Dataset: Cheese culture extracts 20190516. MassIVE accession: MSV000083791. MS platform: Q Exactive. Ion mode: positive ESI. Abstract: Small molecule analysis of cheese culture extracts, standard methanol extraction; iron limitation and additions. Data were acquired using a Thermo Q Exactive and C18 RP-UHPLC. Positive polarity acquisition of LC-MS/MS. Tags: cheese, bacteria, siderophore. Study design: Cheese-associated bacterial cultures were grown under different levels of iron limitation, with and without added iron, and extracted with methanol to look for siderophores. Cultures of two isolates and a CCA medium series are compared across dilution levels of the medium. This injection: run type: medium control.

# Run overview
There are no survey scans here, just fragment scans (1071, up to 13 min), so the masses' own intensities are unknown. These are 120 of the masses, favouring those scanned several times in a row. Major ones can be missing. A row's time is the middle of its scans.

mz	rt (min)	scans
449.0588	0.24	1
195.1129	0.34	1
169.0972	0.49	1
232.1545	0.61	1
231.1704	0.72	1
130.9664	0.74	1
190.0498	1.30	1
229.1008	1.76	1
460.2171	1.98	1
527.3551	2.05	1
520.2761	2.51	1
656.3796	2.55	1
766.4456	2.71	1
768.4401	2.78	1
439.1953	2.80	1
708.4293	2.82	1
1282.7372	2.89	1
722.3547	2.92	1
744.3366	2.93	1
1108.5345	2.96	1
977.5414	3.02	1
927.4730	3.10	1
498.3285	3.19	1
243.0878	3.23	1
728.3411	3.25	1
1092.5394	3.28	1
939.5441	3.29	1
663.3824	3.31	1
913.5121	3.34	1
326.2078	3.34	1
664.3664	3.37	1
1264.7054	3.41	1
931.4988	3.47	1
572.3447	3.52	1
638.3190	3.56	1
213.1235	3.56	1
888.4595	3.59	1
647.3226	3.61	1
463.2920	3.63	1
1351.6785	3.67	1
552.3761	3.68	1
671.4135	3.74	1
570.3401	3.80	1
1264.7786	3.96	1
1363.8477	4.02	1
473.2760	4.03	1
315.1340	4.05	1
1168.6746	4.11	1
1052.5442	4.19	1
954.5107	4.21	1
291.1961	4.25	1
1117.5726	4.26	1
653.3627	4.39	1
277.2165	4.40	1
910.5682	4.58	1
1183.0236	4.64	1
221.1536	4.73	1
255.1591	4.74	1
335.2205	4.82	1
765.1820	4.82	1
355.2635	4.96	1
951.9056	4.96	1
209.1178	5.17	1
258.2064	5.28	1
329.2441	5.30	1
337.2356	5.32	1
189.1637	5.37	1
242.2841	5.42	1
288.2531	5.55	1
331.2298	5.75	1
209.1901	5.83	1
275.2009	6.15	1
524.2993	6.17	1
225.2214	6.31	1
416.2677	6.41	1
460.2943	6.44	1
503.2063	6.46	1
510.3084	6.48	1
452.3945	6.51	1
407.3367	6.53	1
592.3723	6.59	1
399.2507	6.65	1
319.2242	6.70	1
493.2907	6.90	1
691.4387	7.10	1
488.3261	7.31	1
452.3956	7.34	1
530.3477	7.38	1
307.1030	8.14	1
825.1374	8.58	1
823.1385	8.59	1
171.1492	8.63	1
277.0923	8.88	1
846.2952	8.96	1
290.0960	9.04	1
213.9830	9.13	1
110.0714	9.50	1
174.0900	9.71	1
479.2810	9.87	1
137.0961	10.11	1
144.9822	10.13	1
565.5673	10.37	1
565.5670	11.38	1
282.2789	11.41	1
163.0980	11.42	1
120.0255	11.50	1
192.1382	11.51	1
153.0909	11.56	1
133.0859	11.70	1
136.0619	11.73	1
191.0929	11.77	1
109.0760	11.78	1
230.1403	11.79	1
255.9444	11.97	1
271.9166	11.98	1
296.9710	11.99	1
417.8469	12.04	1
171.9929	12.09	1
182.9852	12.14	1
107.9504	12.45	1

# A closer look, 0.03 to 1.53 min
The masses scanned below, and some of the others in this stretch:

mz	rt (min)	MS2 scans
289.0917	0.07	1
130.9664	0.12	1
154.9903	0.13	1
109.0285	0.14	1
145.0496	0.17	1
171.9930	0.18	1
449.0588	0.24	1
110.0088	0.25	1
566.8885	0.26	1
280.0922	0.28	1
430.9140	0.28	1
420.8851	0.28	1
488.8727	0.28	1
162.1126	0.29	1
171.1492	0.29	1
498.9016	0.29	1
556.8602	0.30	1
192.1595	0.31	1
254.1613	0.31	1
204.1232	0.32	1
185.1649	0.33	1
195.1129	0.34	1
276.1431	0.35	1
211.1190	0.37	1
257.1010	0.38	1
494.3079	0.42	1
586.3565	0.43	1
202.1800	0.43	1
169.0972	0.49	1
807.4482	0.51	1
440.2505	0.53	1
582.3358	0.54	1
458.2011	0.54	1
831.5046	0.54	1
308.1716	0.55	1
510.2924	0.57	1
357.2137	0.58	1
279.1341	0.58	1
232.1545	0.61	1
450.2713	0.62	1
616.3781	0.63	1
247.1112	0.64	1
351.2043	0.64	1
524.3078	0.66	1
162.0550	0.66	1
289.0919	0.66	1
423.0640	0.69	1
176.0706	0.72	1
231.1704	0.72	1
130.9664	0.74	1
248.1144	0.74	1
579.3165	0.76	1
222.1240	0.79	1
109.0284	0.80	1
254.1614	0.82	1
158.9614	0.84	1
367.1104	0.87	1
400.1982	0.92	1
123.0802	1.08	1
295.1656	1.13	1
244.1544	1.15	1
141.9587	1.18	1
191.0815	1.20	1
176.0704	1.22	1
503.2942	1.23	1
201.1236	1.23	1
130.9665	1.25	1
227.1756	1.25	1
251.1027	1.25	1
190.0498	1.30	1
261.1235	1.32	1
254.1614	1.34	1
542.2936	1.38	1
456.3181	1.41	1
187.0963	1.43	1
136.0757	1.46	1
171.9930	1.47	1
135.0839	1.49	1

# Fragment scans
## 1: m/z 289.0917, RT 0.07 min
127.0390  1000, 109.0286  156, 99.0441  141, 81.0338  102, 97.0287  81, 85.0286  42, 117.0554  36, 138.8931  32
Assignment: The ion is C12H17O8+.
Peaks: 127.0390: C6H7O3+; 109.0286: C6H5O2+; 99.0441: C5H7O2+; 97.0287: C5H5O2+; 85.0286: C4H5O2+; 81.0338: C5H5O+

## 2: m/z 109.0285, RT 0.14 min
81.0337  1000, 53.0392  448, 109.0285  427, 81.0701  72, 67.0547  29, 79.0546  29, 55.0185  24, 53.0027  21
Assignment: The ion is C6H5O2+.
Peaks: 109.0285: C6H5O2+ (precursor); 81.0337: C5H5O+ loss of CO; 53.0392: C4H5+ loss of C2O2
Ranked candidates: 1,4-benzoquinone, O=C1C=CC(=O)C=C1 as [M+H]+ 27%; 5-Hydroxymethyl-2-furancarboxaldehyde, O=Cc1ccc(CO)o1 as [M+H-H2O]+ 10%; 1,2-Benzoquinone, O=C1C=CC=CC1=O as [M+H]+ 6%; something else 57%

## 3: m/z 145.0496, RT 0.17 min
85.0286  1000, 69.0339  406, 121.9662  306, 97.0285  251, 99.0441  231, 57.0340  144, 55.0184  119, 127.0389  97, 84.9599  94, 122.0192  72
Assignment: The ion is C6H9O4+.
Peaks: 127.0389: C6H7O3+ loss of H2O; 99.0441: C5H7O2+ loss of CH2O2; 97.0285: C5H5O2+ loss of CH4O2; 85.0286: C4H5O2+ loss of C2H4O2; 69.0339: C4H5O+ loss of C2H4O3; 57.0340: C3H5O+ loss of C3H4O3; 55.0184: C3H3O+ loss of C3H6O3

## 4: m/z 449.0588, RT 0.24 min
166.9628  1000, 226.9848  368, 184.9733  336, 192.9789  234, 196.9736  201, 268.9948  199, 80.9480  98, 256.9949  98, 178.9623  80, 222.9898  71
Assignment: Likely inorganic or metal-containing ion.

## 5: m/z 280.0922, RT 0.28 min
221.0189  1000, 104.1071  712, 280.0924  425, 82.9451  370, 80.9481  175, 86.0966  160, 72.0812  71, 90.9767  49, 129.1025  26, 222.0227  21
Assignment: [M+Na]+ of C8H20NO6P, probably Glycero-3-phosphocholine, C[N+](C)(C)CCOP(=O)([O-])OCC(O)CO.
Peaks: 280.0924: C8H20NNaO6P+ (precursor); 221.0189: C5H11NaO6P+ loss of C3H9N; 104.1071: C5H14NO+ choline; 86.0966: C5H12N+; 72.0812: C4H10N+
Ranked candidates for C8H20NO6P [M+Na]+: Glycero-3-phosphocholine, C[N+](C)(C)CCOP(=O)([O-])OCC(O)CO 72%; beta-glycerylphosphocholine, C[N+](C)(C)CCOP(=O)([O-])OC(CO)CO 5%; something else 23%

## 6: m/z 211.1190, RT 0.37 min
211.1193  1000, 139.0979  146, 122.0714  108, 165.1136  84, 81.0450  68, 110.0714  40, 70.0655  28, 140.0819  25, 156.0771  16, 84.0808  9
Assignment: Ion C9H15N4O2+, likely [M+H]+ of C9H14N4O2; structure open.
Peaks: 211.1193: C9H15N4O2+ (precursor); 165.1136: C8H13N4+ loss of CH2O2; 156.0771: C6H10N3O2+ loss of C3H5N; 140.0819: C6H10N3O+ loss of C3H5NO; 139.0979: C6H11N4+ loss of C3H4O2; 122.0714: C6H8N3+ loss of C3H7NO2; 110.0714: C5H8N3+; 84.0808: C5H10N+; 81.0450: C4H5N2+; 70.0655: C4H8N+
Ranked candidates for C9H14N4O2 [M+H]+: Cc1ncc(CNC(=O)C(C)O)c(N)n1 (in silico) 19%; something else 81%

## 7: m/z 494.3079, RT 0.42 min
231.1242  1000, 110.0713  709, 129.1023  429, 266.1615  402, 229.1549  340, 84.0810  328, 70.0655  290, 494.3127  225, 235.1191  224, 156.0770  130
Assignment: Ion C23H40N7O5+, likely [M+H]+ of C23H39N7O5; structure open. Class: Polypeptides.
Peaks: 494.3127: C23H40N7O5+ (precursor); 266.1615: C12H20N5O2+; 235.1191: C11H15N4O2+; 231.1242: C12H15N4O+; 229.1549: C11H21N2O3+; 156.0770: C6H10N3O2+; 129.1023: C6H13N2O+; 110.0713: C5H8N3+; 84.0810: C5H10N+; 70.0655: C4H8N+

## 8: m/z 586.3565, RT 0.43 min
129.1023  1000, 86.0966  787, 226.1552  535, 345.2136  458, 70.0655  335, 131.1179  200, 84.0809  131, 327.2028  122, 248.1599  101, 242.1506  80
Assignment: Ion C26H48N7O8+, likely [M+H]+ of C26H47N7O8; structure open.
Peaks: 345.2136: C15H29N4O5+; 248.1599: C10H22N3O4+; 242.1506: C11H20N3O3+; 226.1552: C11H20N3O2+; 131.1179: C6H15N2O+; 129.1023: C6H13N2O+; 86.0966: C5H12N+; 84.0809: C5H10N+; 70.0655: C4H8N+

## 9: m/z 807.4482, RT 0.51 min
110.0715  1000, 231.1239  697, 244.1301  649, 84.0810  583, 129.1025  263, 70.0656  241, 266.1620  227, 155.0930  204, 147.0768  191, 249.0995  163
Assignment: Fragments with one fitting formula: 155.0930 C6H11N4O+, 147.0768 C5H11N2O3+, 129.1025 C6H13N2O+, 110.0715 C5H8N3+, 84.0810 C5H10N+, 70.0656 C4H8N+. Often a marker: 110.0715 (histidine immonium), 84.0810 (lysine or pipecolate immonium), 70.0656 (proline immonium); isomers are possible.

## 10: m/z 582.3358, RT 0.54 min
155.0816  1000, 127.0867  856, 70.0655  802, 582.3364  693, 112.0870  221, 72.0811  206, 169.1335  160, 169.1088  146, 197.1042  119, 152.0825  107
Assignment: Ion C25H44N9O7+, likely [M+H]+ of C25H43N9O7; structure open.
Peaks: 582.3364: C25H44N9O7+ (precursor); 197.1042: C8H13N4O2+; 169.1335: C9H17N2O+; 169.1088: C7H13N4O+; 155.0816: C7H11N2O2+; 152.0825: C7H10N3O+; 127.0867: C6H11N2O+; 112.0870: C5H10N3+; 72.0811: C4H10N+; 70.0655: C4H8N+

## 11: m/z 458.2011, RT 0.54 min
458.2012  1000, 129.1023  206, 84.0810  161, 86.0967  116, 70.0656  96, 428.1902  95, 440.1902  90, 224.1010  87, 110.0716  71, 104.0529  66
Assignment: Precursor loses H2O to 440.1902, CH2O to 428.1902. Fragments with one fitting formula: 129.1023 C6H13N2O+, 110.0716 C5H8N3+, 86.0967 C5H12N+, 84.0810 C5H10N+, 70.0656 C4H8N+. Often a marker: 110.0716 (histidine immonium), 86.0967 (leucine or isoleucine immonium), 84.0810 (lysine or pipecolate immonium); isomers are possible. Candidate ion formulas, none certain: C26H28N5OS+ 0.27.

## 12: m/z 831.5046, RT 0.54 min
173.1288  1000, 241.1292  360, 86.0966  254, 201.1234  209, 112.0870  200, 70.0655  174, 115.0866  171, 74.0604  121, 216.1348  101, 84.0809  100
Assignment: Fragments with one fitting formula: 173.1288 C8H17N2O2+, 115.0866 C5H11N2O+, 112.0870 C5H10N3+, 86.0966 C5H12N+, 84.0809 C5H10N+, 74.0604 C3H8NO+, 70.0655 C4H8N+. Often a marker: 86.0966 (leucine or isoleucine immonium), 70.0655 (proline immonium); isomers are possible.

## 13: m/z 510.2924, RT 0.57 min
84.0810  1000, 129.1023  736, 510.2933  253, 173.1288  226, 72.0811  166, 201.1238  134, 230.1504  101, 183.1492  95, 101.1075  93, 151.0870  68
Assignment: Ion C24H40N5O7+, likely [M+H]+ of C24H39N5O7; structure open.
Peaks: 510.2933: C24H40N5O7+ (precursor); 230.1504: C10H20N3O3+; 201.1238: C9H17N2O3+; 183.1492: C10H19N2O+; 173.1288: C8H17N2O2+; 151.0870: C8H11N2O+; 129.1023: C6H13N2O+; 101.1075: C5H13N2+; 84.0810: C5H10N+; 72.0811: C4H10N+
Ranked candidates for C24H39N5O7 [M+H]+: CC(C)C(N)C(=O)NC(C(=O)NC(CCCCN)C(=O)NC(Cc1ccc(O)cc1)C(=O)O)C(C)O (in silico) 7%; CC(C)C(NC(=O)C(NC(=O)C(N)CCCCN)C(C)O)C(=O)NC(Cc1ccc(O)cc1)C(=O)O (in silico) 4%; something else 89%

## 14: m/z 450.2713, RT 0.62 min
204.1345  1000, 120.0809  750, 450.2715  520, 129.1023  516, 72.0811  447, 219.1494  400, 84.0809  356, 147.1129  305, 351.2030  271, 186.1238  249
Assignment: Ion C22H36N5O5+, likely [M+H]+ of C22H35N5O5; structure open.
Peaks: 450.2715: C22H36N5O5+ (precursor); 351.2030: C17H27N4O4+ loss of C5H9NO; 219.1494: C13H19N2O+; 204.1345: C8H18N3O3+; 186.1238: C8H16N3O2+; 147.1129: C6H15N2O2+; 129.1023: C6H13N2O+; 120.0809: C8H10N+; 84.0809: C5H10N+; 72.0811: C4H10N+
Ranked candidates for C22H35N5O5 [M+H]+: CC(C)C(N)C(=O)NC(Cc1ccccc1)C(=O)NCC(=O)NC(CCCCN)C(=O)O (in silico) 22%; something else 78%

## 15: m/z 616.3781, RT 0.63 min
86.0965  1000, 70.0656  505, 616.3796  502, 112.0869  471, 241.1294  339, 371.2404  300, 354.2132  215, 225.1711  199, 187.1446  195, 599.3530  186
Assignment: Tentative composition C26H50N9O8+.
Peaks: 616.3796: C26H50N9O8+ (precursor); 599.3530: C26H47N8O8+ loss of NH3; 225.1711: C11H21N4O+; 187.1446: C9H19N2O2+; 112.0869: C5H10N3+; 86.0965: C5H12N+; 70.0656: C4H8N+

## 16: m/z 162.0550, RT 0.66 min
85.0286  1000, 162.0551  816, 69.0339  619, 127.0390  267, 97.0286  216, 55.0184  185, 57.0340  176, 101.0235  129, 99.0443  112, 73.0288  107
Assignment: The ion is C9H8NO2+.
Peaks: 162.0551: C9H8NO2+ (precursor); 97.0286: C5H5O2+ loss of C4H3N; 85.0286: C4H5O2+ loss of C5H3N; 73.0288: C3H5O2+ loss of C6H3N; 69.0339: C4H5O+ loss of C5H3NO; 57.0340: C3H5O+; 55.0184: C3H3O+

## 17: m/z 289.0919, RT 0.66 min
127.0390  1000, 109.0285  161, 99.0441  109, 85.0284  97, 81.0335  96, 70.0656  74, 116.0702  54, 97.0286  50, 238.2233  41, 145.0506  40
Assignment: The ion is C12H17O8+.
Peaks: 145.0506: C6H9O4+; 127.0390: C6H7O3+; 109.0285: C6H5O2+; 99.0441: C5H7O2+; 97.0286: C5H5O2+; 85.0284: C4H5O2+; 81.0335: C5H5O+

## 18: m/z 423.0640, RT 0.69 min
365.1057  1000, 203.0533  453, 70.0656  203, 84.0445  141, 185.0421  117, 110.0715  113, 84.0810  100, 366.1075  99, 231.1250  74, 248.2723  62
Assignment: Fragments with one fitting formula: 110.0715 C5H8N3+, 84.0810 C5H10N+, 84.0445 C4H6NO+, 70.0656 C4H8N+. Often a marker: 70.0656 (proline immonium); isomers are possible.

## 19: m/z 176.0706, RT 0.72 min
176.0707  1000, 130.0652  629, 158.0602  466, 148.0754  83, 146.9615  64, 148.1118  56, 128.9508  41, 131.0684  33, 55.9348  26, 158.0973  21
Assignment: Ion C10H10NO2+, likely [M+H]+ of C10H9NO2; structure open.
Peaks: 176.0707: C10H10NO2+ (precursor); 158.0602: C10H8NO+ loss of H2O; 148.0754: C9H10NO+ loss of CO; 130.0652: C9H8N+ loss of CH2O2

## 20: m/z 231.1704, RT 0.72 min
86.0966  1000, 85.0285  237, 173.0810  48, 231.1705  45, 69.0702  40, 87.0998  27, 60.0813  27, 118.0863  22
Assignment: Ion C11H23N2O3+, likely [M+H]+ of C11H22N2O3; structure open.
Peaks: 231.1705: C11H23N2O3+ (precursor); 86.0966: C5H12N+; 85.0285: C4H5O2+; 69.0702: C5H9+
Ranked candidates for C11H22N2O3 [M+H]+: H-Ile-Val-OH, CCC(C)C(N)C(=O)NC(C(=O)O)C(C)C 11%; Leucylvaline, CC(C)CC(N)C(=O)NC(C(=O)O)C(C)C 5%; something else 84%

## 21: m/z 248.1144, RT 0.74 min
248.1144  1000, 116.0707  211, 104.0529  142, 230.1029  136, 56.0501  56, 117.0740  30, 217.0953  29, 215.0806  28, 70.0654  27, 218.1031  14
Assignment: Tentative composition C11H14N5O2+.
Peaks: 248.1144: C11H14N5O2+ (precursor); 218.1031: C10H12N5O+ loss of CH2O; 217.0953: C10H11N5O+•; 215.0806: C10H9N5O+•; 116.0707: C5H10NO2+; 70.0654: C4H8N+; 56.0501: C3H6N+

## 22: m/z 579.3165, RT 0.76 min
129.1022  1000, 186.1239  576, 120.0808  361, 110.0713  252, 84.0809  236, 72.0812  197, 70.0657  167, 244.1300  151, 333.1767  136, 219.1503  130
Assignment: Fragments with one fitting formula: 129.1022 C6H13N2O+, 120.0808 C8H10N+, 110.0713 C5H8N3+, 84.0809 C5H10N+, 72.0812 C4H10N+, 70.0657 C4H8N+. Often a marker: 120.0808 (phenylalanine immonium), 110.0713 (histidine immonium), 84.0809 (lysine or pipecolate immonium); isomers are possible.

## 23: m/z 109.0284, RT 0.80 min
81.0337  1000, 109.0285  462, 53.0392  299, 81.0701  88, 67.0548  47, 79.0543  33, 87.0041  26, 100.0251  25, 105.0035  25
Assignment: The ion is C6H5O2+.
Peaks: 109.0285: C6H5O2+ (precursor); 81.0337: C5H5O+ loss of CO; 53.0392: C4H5+ loss of C2O2
Ranked candidates: 1,4-benzoquinone, O=C1C=CC(=O)C=C1 as [M+H]+ 27%; 5-Hydroxymethyl-2-furancarboxaldehyde, O=Cc1ccc(CO)o1 as [M+H-H2O]+ 10%; 1,2-Benzoquinone, O=C1C=CC=CC1=O as [M+H]+ 6%; something else 57%

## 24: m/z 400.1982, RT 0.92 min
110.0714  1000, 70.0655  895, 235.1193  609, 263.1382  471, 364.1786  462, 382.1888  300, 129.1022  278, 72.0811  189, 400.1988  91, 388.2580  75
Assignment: Likely NC(Cc1cnc[nH]1)C(=O)N1CCCC1C(=O)NC(Cc1ccccc1)C(=O)O or a close isomer (C20H25N5O4, [M+H]+).
Peaks: 400.1988: C20H26N5O4+ (precursor); 382.1888: C20H24N5O3+ loss of H2O; 263.1382: C12H17N5O2+•; 235.1193: C11H15N4O2+; 129.1022: C6H13N2O+; 110.0714: C5H8N3+; 72.0811: C4H10N+; 70.0655: C4H8N+

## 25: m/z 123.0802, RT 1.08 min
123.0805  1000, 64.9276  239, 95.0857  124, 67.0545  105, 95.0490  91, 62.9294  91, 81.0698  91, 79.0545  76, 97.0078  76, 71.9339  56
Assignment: Tentative composition C8H11O+.

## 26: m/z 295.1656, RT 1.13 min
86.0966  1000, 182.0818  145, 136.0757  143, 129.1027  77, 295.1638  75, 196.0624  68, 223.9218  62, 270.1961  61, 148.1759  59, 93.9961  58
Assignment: Tentatively H-Leu-Tyr-OH, CC(C)CC(N)C(=O)NC(Cc1ccc(O)cc1)C(=O)O or a related isomer (C15H22N2O4, [M+H]+).
Peaks: 295.1638: C15H23N2O4+ (precursor); 182.0818: C9H12NO3+; 136.0757: C8H10NO+; 129.1027: C6H13N2O+; 86.0966: C5H12N+

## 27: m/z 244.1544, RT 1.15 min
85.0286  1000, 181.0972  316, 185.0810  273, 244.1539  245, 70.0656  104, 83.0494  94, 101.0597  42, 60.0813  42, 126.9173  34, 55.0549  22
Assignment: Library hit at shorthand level: CAR 5:1 | C12H22NO4 | [M]+. Double-bond position and branching are not determined.
Peaks: 244.1539: C12H22NO4+ (precursor); 185.0810: C9H13O4+ loss of C3H9N; 101.0597: C5H9O2+; 85.0286: C4H5O2+; 83.0494: C5H7O+; 60.0813: C3H10N+

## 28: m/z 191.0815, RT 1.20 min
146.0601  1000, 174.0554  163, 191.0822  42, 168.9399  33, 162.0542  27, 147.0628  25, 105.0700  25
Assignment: The ion is C10H11N2O2+.
Peaks: 191.0822: C10H11N2O2+ (precursor); 174.0554: C10H8NO2+ loss of NH3; 146.0601: C9H8NO+ loss of CH3NO

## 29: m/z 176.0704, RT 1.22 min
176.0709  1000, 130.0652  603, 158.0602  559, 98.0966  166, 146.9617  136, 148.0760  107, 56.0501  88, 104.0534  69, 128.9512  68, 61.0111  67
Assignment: Ion C10H10NO2+, likely [M+H]+ of C10H9NO2; structure open.
Peaks: 176.0709: C10H10NO2+ (precursor); 158.0602: C10H8NO+ loss of H2O; 148.0760: C9H10NO+ loss of CO; 130.0652: C9H8N+ loss of CH2O2; 56.0501: C3H6N+
Ranked candidates for C10H9NO2 [M+H]+: 4,5-dihydro-1H-1-benzazepine-2,3-dione, O=C1CCc2ccccc2NC1=O 7%; Indole-3-acetic acid, O=C(O)Cc1c[nH]c2ccccc12 3%; something else 90%

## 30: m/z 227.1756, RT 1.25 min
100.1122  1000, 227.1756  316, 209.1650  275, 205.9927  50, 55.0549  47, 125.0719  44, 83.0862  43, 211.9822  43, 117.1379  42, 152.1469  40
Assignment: The ion is C12H23N2O2+.
Peaks: 227.1756: C12H23N2O2+ (precursor); 209.1650: C12H21N2O+ loss of H2O; 125.0719: C6H9N2O+; 117.1379: C6H17N2+; 100.1122: C6H14N+; 83.0862: C6H11+; 55.0549: C4H7+

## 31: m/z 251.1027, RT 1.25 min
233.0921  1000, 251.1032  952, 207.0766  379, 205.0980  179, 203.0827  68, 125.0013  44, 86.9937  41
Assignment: Ion C12H15N2O4+, likely [M+H]+ of C12H14N2O4; structure open.
Peaks: 251.1032: C12H15N2O4+ (precursor); 233.0921: C12H13N2O3+ loss of H2O; 207.0766: C10H11N2O3+ loss of C2H4O; 205.0980: C11H13N2O2+ loss of CH2O2; 203.0827: C11H11N2O2+ loss of CH4O2

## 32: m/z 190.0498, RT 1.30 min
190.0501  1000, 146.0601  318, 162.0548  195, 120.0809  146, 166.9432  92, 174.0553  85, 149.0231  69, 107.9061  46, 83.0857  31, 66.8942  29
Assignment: Ion C10H8NO3+, likely [M+H]+ of C10H7NO3; structure open.
Peaks: 190.0501: C10H8NO3+ (precursor); 162.0548: C9H8NO2+ loss of CO; 149.0231: C8H5O3+ loss of C2H3N; 146.0601: C9H8NO+ loss of CO2

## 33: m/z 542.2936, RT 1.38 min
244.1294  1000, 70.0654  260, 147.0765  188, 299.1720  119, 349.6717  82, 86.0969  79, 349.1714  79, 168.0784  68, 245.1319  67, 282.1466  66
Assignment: Ion C23H40N7O8+, likely [M+H]+ of C23H39N7O8; structure open.
Peaks: 349.1714: C13H25N4O7+; 299.1720: C13H23N4O4+; 282.1466: C14H16N7+; 244.1294: C10H18N3O4+; 147.0765: C5H11N2O3+; 86.0969: C5H12N+; 70.0654: C4H8N+
Ranked candidates for C23H39N7O8 [M+H]+: CC(C)CC(NC(=O)CNC(=O)C(N)CCC(N)=O)C(=O)N1CCCC1C(=O)NC(CCC(N)=O)C(=O)O (in silico) 10%; CCC(C)C(NC(=O)CNC(=O)C(N)CCC(N)=O)C(=O)N1CCCC1C(=O)NC(CCC(N)=O)C(=O)O (in silico) 3%; something else 87%

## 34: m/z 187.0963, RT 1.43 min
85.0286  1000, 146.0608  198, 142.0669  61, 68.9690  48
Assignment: Ion C9H15O4+, likely [M+H]+ of C9H14O4; structure open.
Peaks: 85.0286: C4H5O2+

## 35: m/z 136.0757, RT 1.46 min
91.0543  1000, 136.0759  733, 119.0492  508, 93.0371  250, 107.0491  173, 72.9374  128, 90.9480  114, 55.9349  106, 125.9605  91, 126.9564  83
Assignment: The ion is C8H10NO+. Class: Phenols. A better scan would help confirm this.
Peaks: 136.0759: C8H10NO+ (precursor); 119.0492: C8H7O+ loss of NH3; 107.0491: C7H7O+ loss of CH3N; 91.0543: C7H7+ loss of CH3NO

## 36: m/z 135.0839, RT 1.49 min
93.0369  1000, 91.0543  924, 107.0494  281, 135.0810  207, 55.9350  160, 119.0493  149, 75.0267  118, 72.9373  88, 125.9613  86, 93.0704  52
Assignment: Ion C6H15OS+, likely [M+H]+ of C6H14OS; structure open.

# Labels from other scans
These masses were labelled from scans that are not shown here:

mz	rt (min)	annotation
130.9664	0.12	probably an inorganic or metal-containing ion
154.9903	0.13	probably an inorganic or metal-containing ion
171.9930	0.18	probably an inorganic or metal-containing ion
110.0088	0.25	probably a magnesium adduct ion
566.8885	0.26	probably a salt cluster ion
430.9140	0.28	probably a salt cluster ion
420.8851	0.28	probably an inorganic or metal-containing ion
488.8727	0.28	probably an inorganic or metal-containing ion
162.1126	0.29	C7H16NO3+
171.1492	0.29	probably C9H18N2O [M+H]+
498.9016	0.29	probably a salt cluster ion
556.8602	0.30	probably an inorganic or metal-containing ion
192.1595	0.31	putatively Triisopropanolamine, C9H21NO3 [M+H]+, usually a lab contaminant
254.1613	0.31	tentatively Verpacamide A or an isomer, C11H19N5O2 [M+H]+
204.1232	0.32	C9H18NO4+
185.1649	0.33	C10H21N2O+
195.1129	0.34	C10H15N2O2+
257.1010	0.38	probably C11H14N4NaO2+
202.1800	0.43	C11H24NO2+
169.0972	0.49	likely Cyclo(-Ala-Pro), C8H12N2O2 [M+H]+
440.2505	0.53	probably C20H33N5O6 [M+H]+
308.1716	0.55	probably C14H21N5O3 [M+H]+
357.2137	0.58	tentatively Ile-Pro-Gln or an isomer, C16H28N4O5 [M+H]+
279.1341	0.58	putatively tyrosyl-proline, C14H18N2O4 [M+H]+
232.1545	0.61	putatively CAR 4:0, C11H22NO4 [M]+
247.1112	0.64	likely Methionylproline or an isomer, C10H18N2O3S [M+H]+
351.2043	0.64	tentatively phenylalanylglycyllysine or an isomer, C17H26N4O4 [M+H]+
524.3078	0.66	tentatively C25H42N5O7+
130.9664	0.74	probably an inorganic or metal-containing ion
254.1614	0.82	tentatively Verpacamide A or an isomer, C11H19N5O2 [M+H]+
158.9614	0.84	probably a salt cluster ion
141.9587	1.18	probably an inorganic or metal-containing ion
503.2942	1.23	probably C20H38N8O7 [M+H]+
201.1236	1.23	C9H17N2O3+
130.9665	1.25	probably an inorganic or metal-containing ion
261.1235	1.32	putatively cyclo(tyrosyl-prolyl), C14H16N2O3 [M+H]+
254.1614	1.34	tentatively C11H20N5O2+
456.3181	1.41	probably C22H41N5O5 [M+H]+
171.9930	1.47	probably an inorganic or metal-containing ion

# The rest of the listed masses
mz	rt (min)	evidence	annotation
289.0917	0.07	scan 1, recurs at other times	C12H17O8+ (perhaps background, or a peak's tail)
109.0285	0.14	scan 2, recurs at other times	C6H5O2+ (perhaps background, or a peak's tail)
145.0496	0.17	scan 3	C6H9O4+
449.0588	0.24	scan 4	probably an inorganic or metal-containing ion
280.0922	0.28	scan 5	likely Glycero-3-phosphocholine, C8H20NO6P [M+Na]+
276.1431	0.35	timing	probably [M+Na]+ of the molecule that gives 254.1613 (tentatively Verpacamide A or an isomer)
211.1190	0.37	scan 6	probably C9H14N4O2 [M+H]+
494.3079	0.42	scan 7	probably C23H39N7O5 [M+H]+
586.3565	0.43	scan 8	probably C26H47N7O8 [M+H]+
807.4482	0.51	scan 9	unassigned
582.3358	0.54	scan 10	probably C25H43N9O7 [M+H]+
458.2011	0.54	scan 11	unassigned
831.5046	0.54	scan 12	unassigned
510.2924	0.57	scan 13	probably C24H39N5O7 [M+H]+
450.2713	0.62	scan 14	probably C22H35N5O5 [M+H]+
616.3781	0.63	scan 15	tentatively C26H50N9O8+
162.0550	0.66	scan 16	C9H8NO2+
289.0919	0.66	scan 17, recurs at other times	C12H17O8+ (perhaps background, or a peak's tail)
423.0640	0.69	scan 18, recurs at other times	unassigned (perhaps background, or a peak's tail)
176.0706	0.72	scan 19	probably C10H9NO2 [M+H]+
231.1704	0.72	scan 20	probably C11H22N2O3 [M+H]+
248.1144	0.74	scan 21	tentatively C11H14N5O2+
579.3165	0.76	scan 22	unassigned
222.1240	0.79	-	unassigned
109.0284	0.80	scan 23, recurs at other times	C6H5O2+ (perhaps background, or a peak's tail)
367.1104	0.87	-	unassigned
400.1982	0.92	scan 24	likely NC(Cc1cnc[nH]1)C(=O)N1CCCC1C(=O)NC(Cc1ccccc1)C(=O)O or an isomer, C20H25N5O4 [M+H]+
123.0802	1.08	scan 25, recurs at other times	tentatively C8H11O+ (perhaps background, or a peak's tail)
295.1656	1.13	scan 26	tentatively H-Leu-Tyr-OH or an isomer, C15H22N2O4 [M+H]+
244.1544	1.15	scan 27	putatively CAR 5:1, C12H22NO4 [M]+
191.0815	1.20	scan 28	C10H11N2O2+
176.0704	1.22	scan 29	probably C10H9NO2 [M+H]+
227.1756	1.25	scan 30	C12H23N2O2+
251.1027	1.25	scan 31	probably C12H14N2O4 [M+H]+
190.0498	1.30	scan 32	probably C10H7NO3 [M+H]+
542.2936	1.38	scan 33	probably C23H39N7O8 [M+H]+
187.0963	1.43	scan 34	probably C9H14O4 [M+H]+
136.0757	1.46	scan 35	probably C8H10NO+
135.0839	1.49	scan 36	probably C6H14OS [M+H]+

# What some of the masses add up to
- At 0.31 min, 2 masses probably come from one molecule, tentatively Verpacamide A or an isomer (C11H19N5O2): 254.1613 [M+H]+ and 276.1431 [M+Na]+.